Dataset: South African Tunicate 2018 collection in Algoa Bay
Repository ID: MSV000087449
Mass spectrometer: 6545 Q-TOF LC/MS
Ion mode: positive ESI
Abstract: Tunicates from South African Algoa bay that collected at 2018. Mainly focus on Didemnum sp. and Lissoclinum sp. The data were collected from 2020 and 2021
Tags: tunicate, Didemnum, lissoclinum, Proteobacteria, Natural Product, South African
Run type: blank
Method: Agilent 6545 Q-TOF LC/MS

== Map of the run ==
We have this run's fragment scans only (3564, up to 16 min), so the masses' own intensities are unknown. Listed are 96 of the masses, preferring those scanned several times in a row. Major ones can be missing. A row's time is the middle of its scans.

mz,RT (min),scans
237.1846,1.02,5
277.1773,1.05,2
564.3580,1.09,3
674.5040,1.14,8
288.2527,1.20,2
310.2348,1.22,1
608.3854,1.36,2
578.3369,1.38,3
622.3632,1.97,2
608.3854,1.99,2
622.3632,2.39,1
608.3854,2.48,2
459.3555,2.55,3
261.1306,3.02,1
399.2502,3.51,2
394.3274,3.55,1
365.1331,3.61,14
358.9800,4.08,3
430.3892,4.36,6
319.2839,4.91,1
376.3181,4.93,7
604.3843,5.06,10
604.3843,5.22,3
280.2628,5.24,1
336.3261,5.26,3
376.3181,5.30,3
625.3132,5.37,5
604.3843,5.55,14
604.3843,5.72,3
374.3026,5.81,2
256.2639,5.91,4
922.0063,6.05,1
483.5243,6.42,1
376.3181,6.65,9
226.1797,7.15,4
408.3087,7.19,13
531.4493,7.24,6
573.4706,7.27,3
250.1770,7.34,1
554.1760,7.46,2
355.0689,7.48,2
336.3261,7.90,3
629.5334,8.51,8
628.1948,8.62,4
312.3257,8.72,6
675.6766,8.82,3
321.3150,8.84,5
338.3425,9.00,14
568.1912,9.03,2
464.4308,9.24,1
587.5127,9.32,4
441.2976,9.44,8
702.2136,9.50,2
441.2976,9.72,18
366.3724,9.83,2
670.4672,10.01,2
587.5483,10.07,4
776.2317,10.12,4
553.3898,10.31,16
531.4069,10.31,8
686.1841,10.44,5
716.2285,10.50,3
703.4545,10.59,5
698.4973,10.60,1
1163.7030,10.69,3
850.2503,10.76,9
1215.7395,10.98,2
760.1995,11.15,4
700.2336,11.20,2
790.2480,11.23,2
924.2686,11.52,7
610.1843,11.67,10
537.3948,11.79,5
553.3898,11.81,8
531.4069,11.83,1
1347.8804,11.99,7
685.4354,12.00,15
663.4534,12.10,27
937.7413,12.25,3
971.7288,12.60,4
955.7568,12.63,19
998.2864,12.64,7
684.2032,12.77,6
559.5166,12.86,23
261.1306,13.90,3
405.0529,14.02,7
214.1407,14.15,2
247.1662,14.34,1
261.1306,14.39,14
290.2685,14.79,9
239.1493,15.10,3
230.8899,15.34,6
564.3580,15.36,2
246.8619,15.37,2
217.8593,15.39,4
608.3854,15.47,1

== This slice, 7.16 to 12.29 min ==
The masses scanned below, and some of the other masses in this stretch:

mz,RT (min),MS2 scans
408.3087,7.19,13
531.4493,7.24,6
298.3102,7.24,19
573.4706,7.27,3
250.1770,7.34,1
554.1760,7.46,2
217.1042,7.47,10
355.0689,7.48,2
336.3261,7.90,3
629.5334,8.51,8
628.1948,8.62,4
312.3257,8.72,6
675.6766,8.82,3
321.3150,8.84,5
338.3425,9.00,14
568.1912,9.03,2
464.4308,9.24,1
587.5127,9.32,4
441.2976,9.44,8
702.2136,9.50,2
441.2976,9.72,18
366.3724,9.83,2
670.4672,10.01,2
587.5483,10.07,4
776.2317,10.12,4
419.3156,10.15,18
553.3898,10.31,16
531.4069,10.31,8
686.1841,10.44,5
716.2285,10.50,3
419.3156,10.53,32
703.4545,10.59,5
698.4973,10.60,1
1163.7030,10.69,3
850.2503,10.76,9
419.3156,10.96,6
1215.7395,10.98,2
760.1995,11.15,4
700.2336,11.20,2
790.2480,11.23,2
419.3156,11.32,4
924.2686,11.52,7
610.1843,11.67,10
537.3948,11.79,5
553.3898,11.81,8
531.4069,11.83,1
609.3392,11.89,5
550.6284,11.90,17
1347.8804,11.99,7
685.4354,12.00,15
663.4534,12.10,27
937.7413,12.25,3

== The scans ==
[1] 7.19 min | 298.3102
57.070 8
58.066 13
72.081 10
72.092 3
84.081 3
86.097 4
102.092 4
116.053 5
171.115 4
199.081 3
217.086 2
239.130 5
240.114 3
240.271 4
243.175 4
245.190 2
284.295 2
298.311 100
Likely formula C19H39NO ([M+H]+, ion C19H40NO+).
Peak assignments: 57.070 C4H9+ | 58.066 C3H8N+ | 72.081 C4H10N+ | 84.081 C5H10N+ | 86.097 C5H12N+ | 102.092 C5H12NO+ | 284.295 C18H38NO+ loss of CH2 | 298.311 C19H40NO+ (precursor)

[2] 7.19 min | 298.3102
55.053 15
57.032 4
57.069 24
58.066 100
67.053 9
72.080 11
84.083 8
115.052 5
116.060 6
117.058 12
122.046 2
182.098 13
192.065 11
Composition C19H40NO+; not identified further. A better scan would help confirm this.
Peak assignments: 57.069 C4H9+ | 58.066 C3H8N+ | 72.080 C4H10N+
Candidates for C19H40NO [M]+, with the chance of each: dimethyl-(oxiran-2-ylmethyl)-tetradecylazanium, CCCCCCCCCCCCCC[N+](C)(C)CC1CO1 0.12 | other 0.88

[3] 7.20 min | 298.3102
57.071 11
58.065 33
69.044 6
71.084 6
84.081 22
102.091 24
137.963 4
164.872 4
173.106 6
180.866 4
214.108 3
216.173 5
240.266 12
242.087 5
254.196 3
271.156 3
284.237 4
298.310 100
Composition C19H40NO+; not identified further. A better scan would help confirm this.
Peak assignments: 57.071 C4H9+ | 58.065 C3H8N+ | 84.081 C5H10N+ | 102.091 C5H12NO+ | 298.310 C19H40NO+ (precursor)
Candidates for C19H40NO [M]+, with the chance of each: dimethyl-(oxiran-2-ylmethyl)-tetradecylazanium, CCCCCCCCCCCCCC[N+](C)(C)CC1CO1 0.12 | other 0.88

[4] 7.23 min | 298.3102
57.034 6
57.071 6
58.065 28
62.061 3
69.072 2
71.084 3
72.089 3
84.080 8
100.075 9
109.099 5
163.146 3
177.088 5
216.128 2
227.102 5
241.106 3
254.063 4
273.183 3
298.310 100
Likely formula C19H39NO ([M+H]+, ion C19H40NO+).
Peak assignments: 57.034 C3H5O+ | 58.065 C3H8N+ | 84.080 C5H10N+ | 100.075 C5H10NO+ | 298.310 C19H40NO+ (precursor)

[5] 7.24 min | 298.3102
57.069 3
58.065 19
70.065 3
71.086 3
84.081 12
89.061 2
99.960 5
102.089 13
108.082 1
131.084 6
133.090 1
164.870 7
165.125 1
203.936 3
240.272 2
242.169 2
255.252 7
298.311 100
Composition C19H40NO+; not identified further. A better scan would help confirm this.

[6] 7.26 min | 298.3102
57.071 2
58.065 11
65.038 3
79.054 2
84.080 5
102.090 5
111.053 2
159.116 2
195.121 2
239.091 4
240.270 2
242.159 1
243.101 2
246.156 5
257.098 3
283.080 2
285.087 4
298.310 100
Likely formula C19H39NO ([M+H]+, ion C19H40NO+).

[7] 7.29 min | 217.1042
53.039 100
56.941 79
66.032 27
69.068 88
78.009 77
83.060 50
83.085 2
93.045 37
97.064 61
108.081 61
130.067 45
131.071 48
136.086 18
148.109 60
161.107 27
By mass alone: 136.086 C7H10N3+, 108.081 C7H10N+, 93.045 C5H5N2+, 83.060 C4H7N2+, 53.039 C4H5+. No formula scored well. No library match.

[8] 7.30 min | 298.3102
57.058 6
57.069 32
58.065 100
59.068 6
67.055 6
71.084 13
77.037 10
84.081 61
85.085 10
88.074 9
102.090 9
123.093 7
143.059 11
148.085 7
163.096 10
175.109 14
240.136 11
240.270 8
Likely formula C19H39NO ([M+H]+, ion C19H40NO+). A better scan would help confirm this.
Peak assignments: 57.069 C4H9+ | 58.065 C3H8N+ | 67.055 C5H7+ | 84.081 C5H10N+ | 102.090 C5H12NO+

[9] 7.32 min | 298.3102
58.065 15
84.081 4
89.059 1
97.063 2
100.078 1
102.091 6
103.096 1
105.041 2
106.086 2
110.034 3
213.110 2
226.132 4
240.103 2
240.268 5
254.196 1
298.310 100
Likely formula C19H39NO ([M+H]+, ion C19H40NO+).
Peak assignments: 58.065 C3H8N+ | 84.081 C5H10N+ | 102.091 C5H12NO+ | 240.268 C16H34N+ loss of C3H6O | 298.310 C19H40NO+ (precursor)

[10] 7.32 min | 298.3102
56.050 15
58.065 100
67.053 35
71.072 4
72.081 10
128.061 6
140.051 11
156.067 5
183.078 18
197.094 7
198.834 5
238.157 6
Likely formula C19H39NO ([M+H]+, ion C19H40NO+).
Peak assignments: 56.050 C3H6N+ | 58.065 C3H8N+ | 72.081 C4H10N+
Candidates for C19H39NO [M+H]+, with the chance of each: Tridemorph, CCCCCCCCCCCCCN1CC(C)OC(C)C1 0.12 | other 0.88

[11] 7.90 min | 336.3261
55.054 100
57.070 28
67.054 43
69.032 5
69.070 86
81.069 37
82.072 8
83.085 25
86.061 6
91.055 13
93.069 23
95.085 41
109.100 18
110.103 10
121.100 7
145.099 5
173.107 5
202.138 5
Composition C22H42NO+; not identified further.
Peak assignments: 55.054 C4H7+ | 57.070 C4H9+ | 67.054 C5H7+ | 69.070 C5H9+ | 81.069 C6H9+ | 83.085 C6H11+ | 86.061 C4H8NO+ | 91.055 C7H7+ | 93.069 C7H9+ | 95.085 C7H11+ | 121.100 C9H13+

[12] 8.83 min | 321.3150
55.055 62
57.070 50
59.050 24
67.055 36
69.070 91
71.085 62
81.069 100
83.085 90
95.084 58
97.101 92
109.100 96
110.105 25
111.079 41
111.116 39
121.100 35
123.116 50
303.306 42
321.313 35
Composition C22H41O+; not identified further. Likely class: Fatty Acyls.
Peak assignments: 55.055 C4H7+ | 57.070 C4H9+ | 59.050 C3H7O+ | 67.055 C5H7+ | 69.070 C5H9+ | 71.085 C5H11+ | 81.069 C6H9+ | 83.085 C6H11+ | 97.101 C7H13+ | 111.116 C8H15+ | 123.116 C9H15+ | 303.306 C22H39+ loss of H2O | 321.313 C22H41O+ (precursor)

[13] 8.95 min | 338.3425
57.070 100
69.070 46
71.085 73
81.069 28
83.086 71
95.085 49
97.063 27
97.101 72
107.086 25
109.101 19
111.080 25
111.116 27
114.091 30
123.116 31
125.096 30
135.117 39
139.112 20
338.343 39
[M+H]+ of C22H43NO. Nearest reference: FA 22:1 amide; the fit is partial.
Peak assignments: 57.070 C4H9+ | 69.070 C5H9+ | 71.085 C5H11+ | 81.069 C6H9+ | 83.086 C6H11+ | 95.085 C7H11+ | 97.101 C7H13+ | 107.086 C8H11+ | 109.101 C8H13+ | 111.080 C7H11O+ | 114.091 C6H12NO+ | 125.096 C8H13O+ | 135.117 C10H15+ | 139.112 C9H15O+ | 338.343 C22H44NO+ (precursor)

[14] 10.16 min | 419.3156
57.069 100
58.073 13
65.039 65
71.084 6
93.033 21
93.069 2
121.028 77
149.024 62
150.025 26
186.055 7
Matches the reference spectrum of Diisononyl phthalate. Formula C26H42O4, ion [M+H]+, structure CC(C)CCCCCCOC(=O)c1ccccc1C(=O)OCCCCCCC(C)C. Isomers are not excluded. Compound class: Benzenoids / Benzene and substituted derivatives.
Peak assignments: 57.069 C4H9+ | 65.039 C5H5+ | 93.033 C6H5O+ | 121.028 C7H5O2+ | 149.024 C8H5O3+

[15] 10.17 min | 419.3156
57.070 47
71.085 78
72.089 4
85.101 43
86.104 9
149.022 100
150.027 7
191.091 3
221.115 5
Best formula C26H42O4 as [M+H]+; not identified further.
Peak assignments: 57.070 C4H9+ | 71.085 C5H11+ | 85.101 C6H13+ | 149.022 C8H5O3+

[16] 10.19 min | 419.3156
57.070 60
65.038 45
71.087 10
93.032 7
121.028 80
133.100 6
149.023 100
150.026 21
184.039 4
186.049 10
C26H42O4, seen as [M+H]+. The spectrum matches Diisononyl phthalate, CC(C)CCCCCCOC(=O)c1ccccc1C(=O)OCCCCCCC(C)C (MSI level 2). Isomers are not excluded. Belongs to Benzenoids / Benzene and substituted derivatives.
Peak assignments: 57.070 C4H9+ | 65.038 C5H5+ | 121.028 C7H5O2+ | 149.023 C8H5O3+

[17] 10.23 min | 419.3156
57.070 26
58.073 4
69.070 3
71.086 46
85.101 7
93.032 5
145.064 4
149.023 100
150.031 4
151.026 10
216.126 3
Putatively Diisononyl phthalate (C26H42O4, [M+H]+): CC(C)CCCCCCOC(=O)c1ccccc1C(=O)OCCCCCCC(C)C Ambiguous: Maxacalcitol (C=C1C(=CC=C2CCCC3(C)C2CCC3C(C)OCCC(C)(C)O)CC(O)CC1O) fits too. Compound class: Benzenoids > Benzene and substituted derivatives.
Peak assignments: 57.070 C4H9+ | 71.086 C5H11+ | 85.101 C6H13+ | 149.023 C8H5O3+

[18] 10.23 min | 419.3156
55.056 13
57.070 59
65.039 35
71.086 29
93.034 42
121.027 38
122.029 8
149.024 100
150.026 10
Level 2: Diisononyl phthalate | C26H42O4 | [M+H]+ | CC(C)CCCCCCOC(=O)c1ccccc1C(=O)OCCCCCCC(C)C No standard was run, so an isomer is possible.
Peak assignments: 57.070 C4H9+ | 65.039 C5H5+ | 71.086 C5H11+ | 93.034 C6H5O+ | 149.024 C8H5O3+

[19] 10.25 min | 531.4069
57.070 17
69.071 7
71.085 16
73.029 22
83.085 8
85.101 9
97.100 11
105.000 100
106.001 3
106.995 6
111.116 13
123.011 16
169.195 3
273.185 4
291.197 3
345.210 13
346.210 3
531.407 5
Level 3: C30H58O5S | [M+H]+ | C(=O)(CCSCCC(=O)OCCCCCCC(O)CCCCC)OCCCCCCCCCCCC or isomer Branching and double-bond position are not determined by this spectrum. Compound class: Organic acids and derivatives > Carboxylic acids and derivatives.
Peak assignments: 71.085 C5H11+ | 73.029 C3H5O2+ | 83.085 C6H11+ | 85.101 C6H13+ | 97.100 C7H13+ | 105.000 C3H5O2S+ | 111.116 C8H15+ | 123.011 C3H7O3S+ | 169.195 C12H25+ | 273.185 C18H25O2+ | 291.197 C15H31O3S+ | 345.210 C18H33O4S+ | 531.407 C30H59O5S+ (precursor)

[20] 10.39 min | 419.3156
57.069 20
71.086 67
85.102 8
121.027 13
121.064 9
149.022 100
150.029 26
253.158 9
[M+H]+, C26H42O4, CC(C)CCCCCCOC(=O)c1ccccc1C(=O)OCCCCCCC(C)C, Diisononyl phthalate [level 2] The isomer Maxacalcitol (C=C1C(=CC=C2CCCC3(C)C2CCC3C(C)OCCC(C)(C)O)CC(O)CC1O) fits about as well. Belongs to Benzenoids / Benzene and substituted derivatives.
Peak assignments: 57.069 C4H9+ | 71.086 C5H11+ | 85.102 C6H13+ | 149.022 C8H5O3+

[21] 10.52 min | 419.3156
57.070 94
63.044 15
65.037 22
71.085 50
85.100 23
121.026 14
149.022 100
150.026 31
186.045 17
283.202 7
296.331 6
Neutral formula C26H42O4 ([M+H]+); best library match Diisononyl phthalate, SMILES CC(C)CCCCCCOC(=O)c1ccccc1C(=O)OCCCCCCC(C)C. Isomers are not excluded.
Peak assignments: 57.070 C4H9+ | 71.085 C5H11+ | 85.100 C6H13+ | 149.022 C8H5O3+

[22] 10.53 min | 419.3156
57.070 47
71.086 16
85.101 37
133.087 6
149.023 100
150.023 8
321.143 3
Formula C26H42O4 ([M+H]+), rings plus double bonds: 6. No structure assigned.
Peak assignments: 57.070 C4H9+ | 71.086 C5H11+ | 85.101 C6H13+ | 149.023 C8H5O3+

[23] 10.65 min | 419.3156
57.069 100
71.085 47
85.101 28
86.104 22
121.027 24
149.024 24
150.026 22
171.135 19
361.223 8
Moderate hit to Diisononyl phthalate, CC(C)CCCCCCOC(=O)c1ccccc1C(=O)OCCCCCCC(C)C; C26H42O4 as [M+H]+. The formula is firmer than the structure.
Peak assignments: 57.069 C4H9+ | 71.085 C5H11+ | 85.101 C6H13+ | 149.024 C8H5O3+

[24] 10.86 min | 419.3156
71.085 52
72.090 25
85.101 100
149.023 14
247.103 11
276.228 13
Likely formula C26H42O4 ([M+H]+, ion C26H43O4+).
Peak assignments: 71.085 C5H11+ | 85.101 C6H13+ | 149.023 C8H5O3+

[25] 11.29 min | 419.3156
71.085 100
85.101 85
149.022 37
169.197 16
Likely formula C26H42O4 ([M+H]+, ion C26H43O4+). Likely class: Benzene and substituted derivatives.
Peak assignments: 71.085 C5H11+ | 85.101 C6H13+
Candidates for C26H42O4 [M+H]+, with the chance of each: Maxacalcitol, C=C1C(=CC=C2CCCC3(C)C2CCC3C(C)OCCC(C)(C)O)CC(O)CC1O 0.32 | Diisononyl phthalate, CC(C)CCCCCCOC(=O)c1ccccc1C(=O)OCCCCCCC(C)C 0.08 | Bis(3,5,5-trimethylhexyl) phthalate, CC(CCOC(=O)c1ccccc1C(=O)OCCC(C)CC(C)(C)C)CC(C)(C)C 0.06 | other 0.54

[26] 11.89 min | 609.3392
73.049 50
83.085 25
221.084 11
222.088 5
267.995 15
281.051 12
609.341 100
Likely siloxane background ion.

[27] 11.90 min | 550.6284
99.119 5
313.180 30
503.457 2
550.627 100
Ion formula probably C38H80N+.

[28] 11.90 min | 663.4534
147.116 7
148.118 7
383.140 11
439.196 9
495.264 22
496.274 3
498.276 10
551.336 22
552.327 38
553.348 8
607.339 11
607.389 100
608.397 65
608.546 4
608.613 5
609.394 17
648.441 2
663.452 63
Likely formula C42H63O4P ([M+H]+, ion C42H64O4P+). A better scan would help confirm this.
Peak assignments: 147.116 C11H15+ | 383.140 C22H24O4P+ | 495.264 C30H40O4P+ | 607.389 C38H56O4P+ loss of C4H8 | 608.397 C38H57O4P+• | 663.452 C42H64O4P+ (precursor)
Candidates for C42H63O4P [M+H]+, with the chance of each: Tris(2,4-di-tert-butylphenyl)phosphate, CC(C)(C)c1ccc(OP(=O)(Oc2ccc(C(C)(C)C)cc2C(C)(C)C)Oc2ccc(C(C)(C)C)cc2C(C)(C)C)c(C(C)(C)C)c1 0.28 | CC(C)(C)c1cc(OP(=O)(Oc2ccc(C(C)(C)C)cc2C(C)(C)C)Oc2ccc(C(C)(C)C)cc2C(C)(C)C)cc(C(C)(C)C)c1 0.03 | other 0.69

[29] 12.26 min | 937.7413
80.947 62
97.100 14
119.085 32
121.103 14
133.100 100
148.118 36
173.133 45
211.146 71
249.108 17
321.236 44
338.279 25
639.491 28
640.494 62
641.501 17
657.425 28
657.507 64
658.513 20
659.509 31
By mass alone: 173.133 C13H17+, 133.100 C10H13+, 119.085 C9H11+, 97.100 C7H13+. No formula scored well. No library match.

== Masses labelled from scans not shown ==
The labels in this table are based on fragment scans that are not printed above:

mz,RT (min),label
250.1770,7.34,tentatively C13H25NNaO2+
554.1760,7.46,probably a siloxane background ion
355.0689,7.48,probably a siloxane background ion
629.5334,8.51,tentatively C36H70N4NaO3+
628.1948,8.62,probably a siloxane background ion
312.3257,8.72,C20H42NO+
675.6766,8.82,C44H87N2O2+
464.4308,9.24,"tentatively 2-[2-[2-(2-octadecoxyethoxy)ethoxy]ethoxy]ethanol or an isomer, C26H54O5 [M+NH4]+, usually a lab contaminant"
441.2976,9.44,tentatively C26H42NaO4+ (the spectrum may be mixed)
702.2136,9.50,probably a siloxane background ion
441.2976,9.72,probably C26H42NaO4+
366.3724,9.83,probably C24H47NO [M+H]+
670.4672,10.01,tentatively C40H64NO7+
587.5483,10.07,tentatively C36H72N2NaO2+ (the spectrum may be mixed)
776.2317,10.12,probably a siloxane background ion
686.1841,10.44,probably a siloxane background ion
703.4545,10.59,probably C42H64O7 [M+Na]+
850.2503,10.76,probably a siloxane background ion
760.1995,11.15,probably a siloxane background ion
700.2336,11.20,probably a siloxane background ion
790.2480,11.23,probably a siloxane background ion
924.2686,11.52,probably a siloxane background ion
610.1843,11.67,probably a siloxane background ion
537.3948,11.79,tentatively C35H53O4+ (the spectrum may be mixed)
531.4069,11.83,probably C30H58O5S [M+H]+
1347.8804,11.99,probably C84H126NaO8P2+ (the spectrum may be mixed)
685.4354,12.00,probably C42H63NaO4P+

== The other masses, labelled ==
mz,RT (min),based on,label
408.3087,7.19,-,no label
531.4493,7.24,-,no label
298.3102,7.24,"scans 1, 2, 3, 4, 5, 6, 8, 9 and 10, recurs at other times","probably C19H39NO [M+H]+ (perhaps background, or a peak's tail)"
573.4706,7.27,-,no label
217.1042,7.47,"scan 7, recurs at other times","no label (perhaps background, or a peak's tail)"
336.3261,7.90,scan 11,C22H42NO+
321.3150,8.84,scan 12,C22H41O+
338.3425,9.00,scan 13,"tentatively FA 22:1 amide or an isomer, C22H43NO [M+H]+, usually a lab contaminant"
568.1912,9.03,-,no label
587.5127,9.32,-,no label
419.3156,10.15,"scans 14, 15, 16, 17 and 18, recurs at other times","putatively Diisononyl phthalate or an isomer, C26H42O4 [M+H]+, usually a lab contaminant (perhaps background, or a peak's tail)"
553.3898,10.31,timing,"probably [M+Na]+ of the molecule that gives 531.4069 (tentatively CCCCCCCCCCCCOC(=O)CCSCCC(=O)OCCCCCCC(O)CCCCC or an isomer), usually a lab contaminant"
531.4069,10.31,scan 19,"tentatively CCCCCCCCCCCCOC(=O)CCSCCC(=O)OCCCCCCC(O)CCCCC or an isomer, C30H58O5S [M+H]+, usually a lab contaminant"
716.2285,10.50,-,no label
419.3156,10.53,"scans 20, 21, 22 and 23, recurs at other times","putatively Diisononyl phthalate or an isomer, C26H42O4 [M+H]+, usually a lab contaminant (perhaps background, or a peak's tail)"
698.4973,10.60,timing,probably [M+NH4]+ of the molecule that gives 703.4545 (C42H64O7)
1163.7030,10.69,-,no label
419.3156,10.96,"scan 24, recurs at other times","probably C26H42O4 [M+H]+ (perhaps background, or a peak's tail)"
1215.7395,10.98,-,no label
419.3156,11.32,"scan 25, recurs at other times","probably C26H42O4 [M+H]+ (perhaps background, or a peak's tail)"
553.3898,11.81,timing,probably [M+Na]+ of the molecule that gives 531.4069 (C30H58O5S)
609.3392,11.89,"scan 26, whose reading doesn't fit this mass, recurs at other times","no label (perhaps background, or a peak's tail)"
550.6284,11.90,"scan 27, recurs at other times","tentatively C38H80N+ (perhaps background, or a peak's tail)"
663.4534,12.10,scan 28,probably C42H63O4P [M+H]+
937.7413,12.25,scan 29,no label

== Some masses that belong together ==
- At 10.31 min, 2 masses probably come from one molecule, tentatively CCCCCCCCCCCCOC(=O)CCSCCC(=O)OCCCCCCC(O)CCCCC or an isomer (C30H58O5S), usually a lab contaminant: 531.4069 [M+H]+ and 553.3898 [M+Na]+.
- At 10.59 min, 2 masses probably come from one molecule, C42H64O7: 703.4545 [M+Na]+ and 698.4973 [M+NH4]+.
- At 11.83 min, 2 masses probably come from one molecule, C30H58O5S: 531.4069 [M+H]+ and 553.3898 [M+Na]+.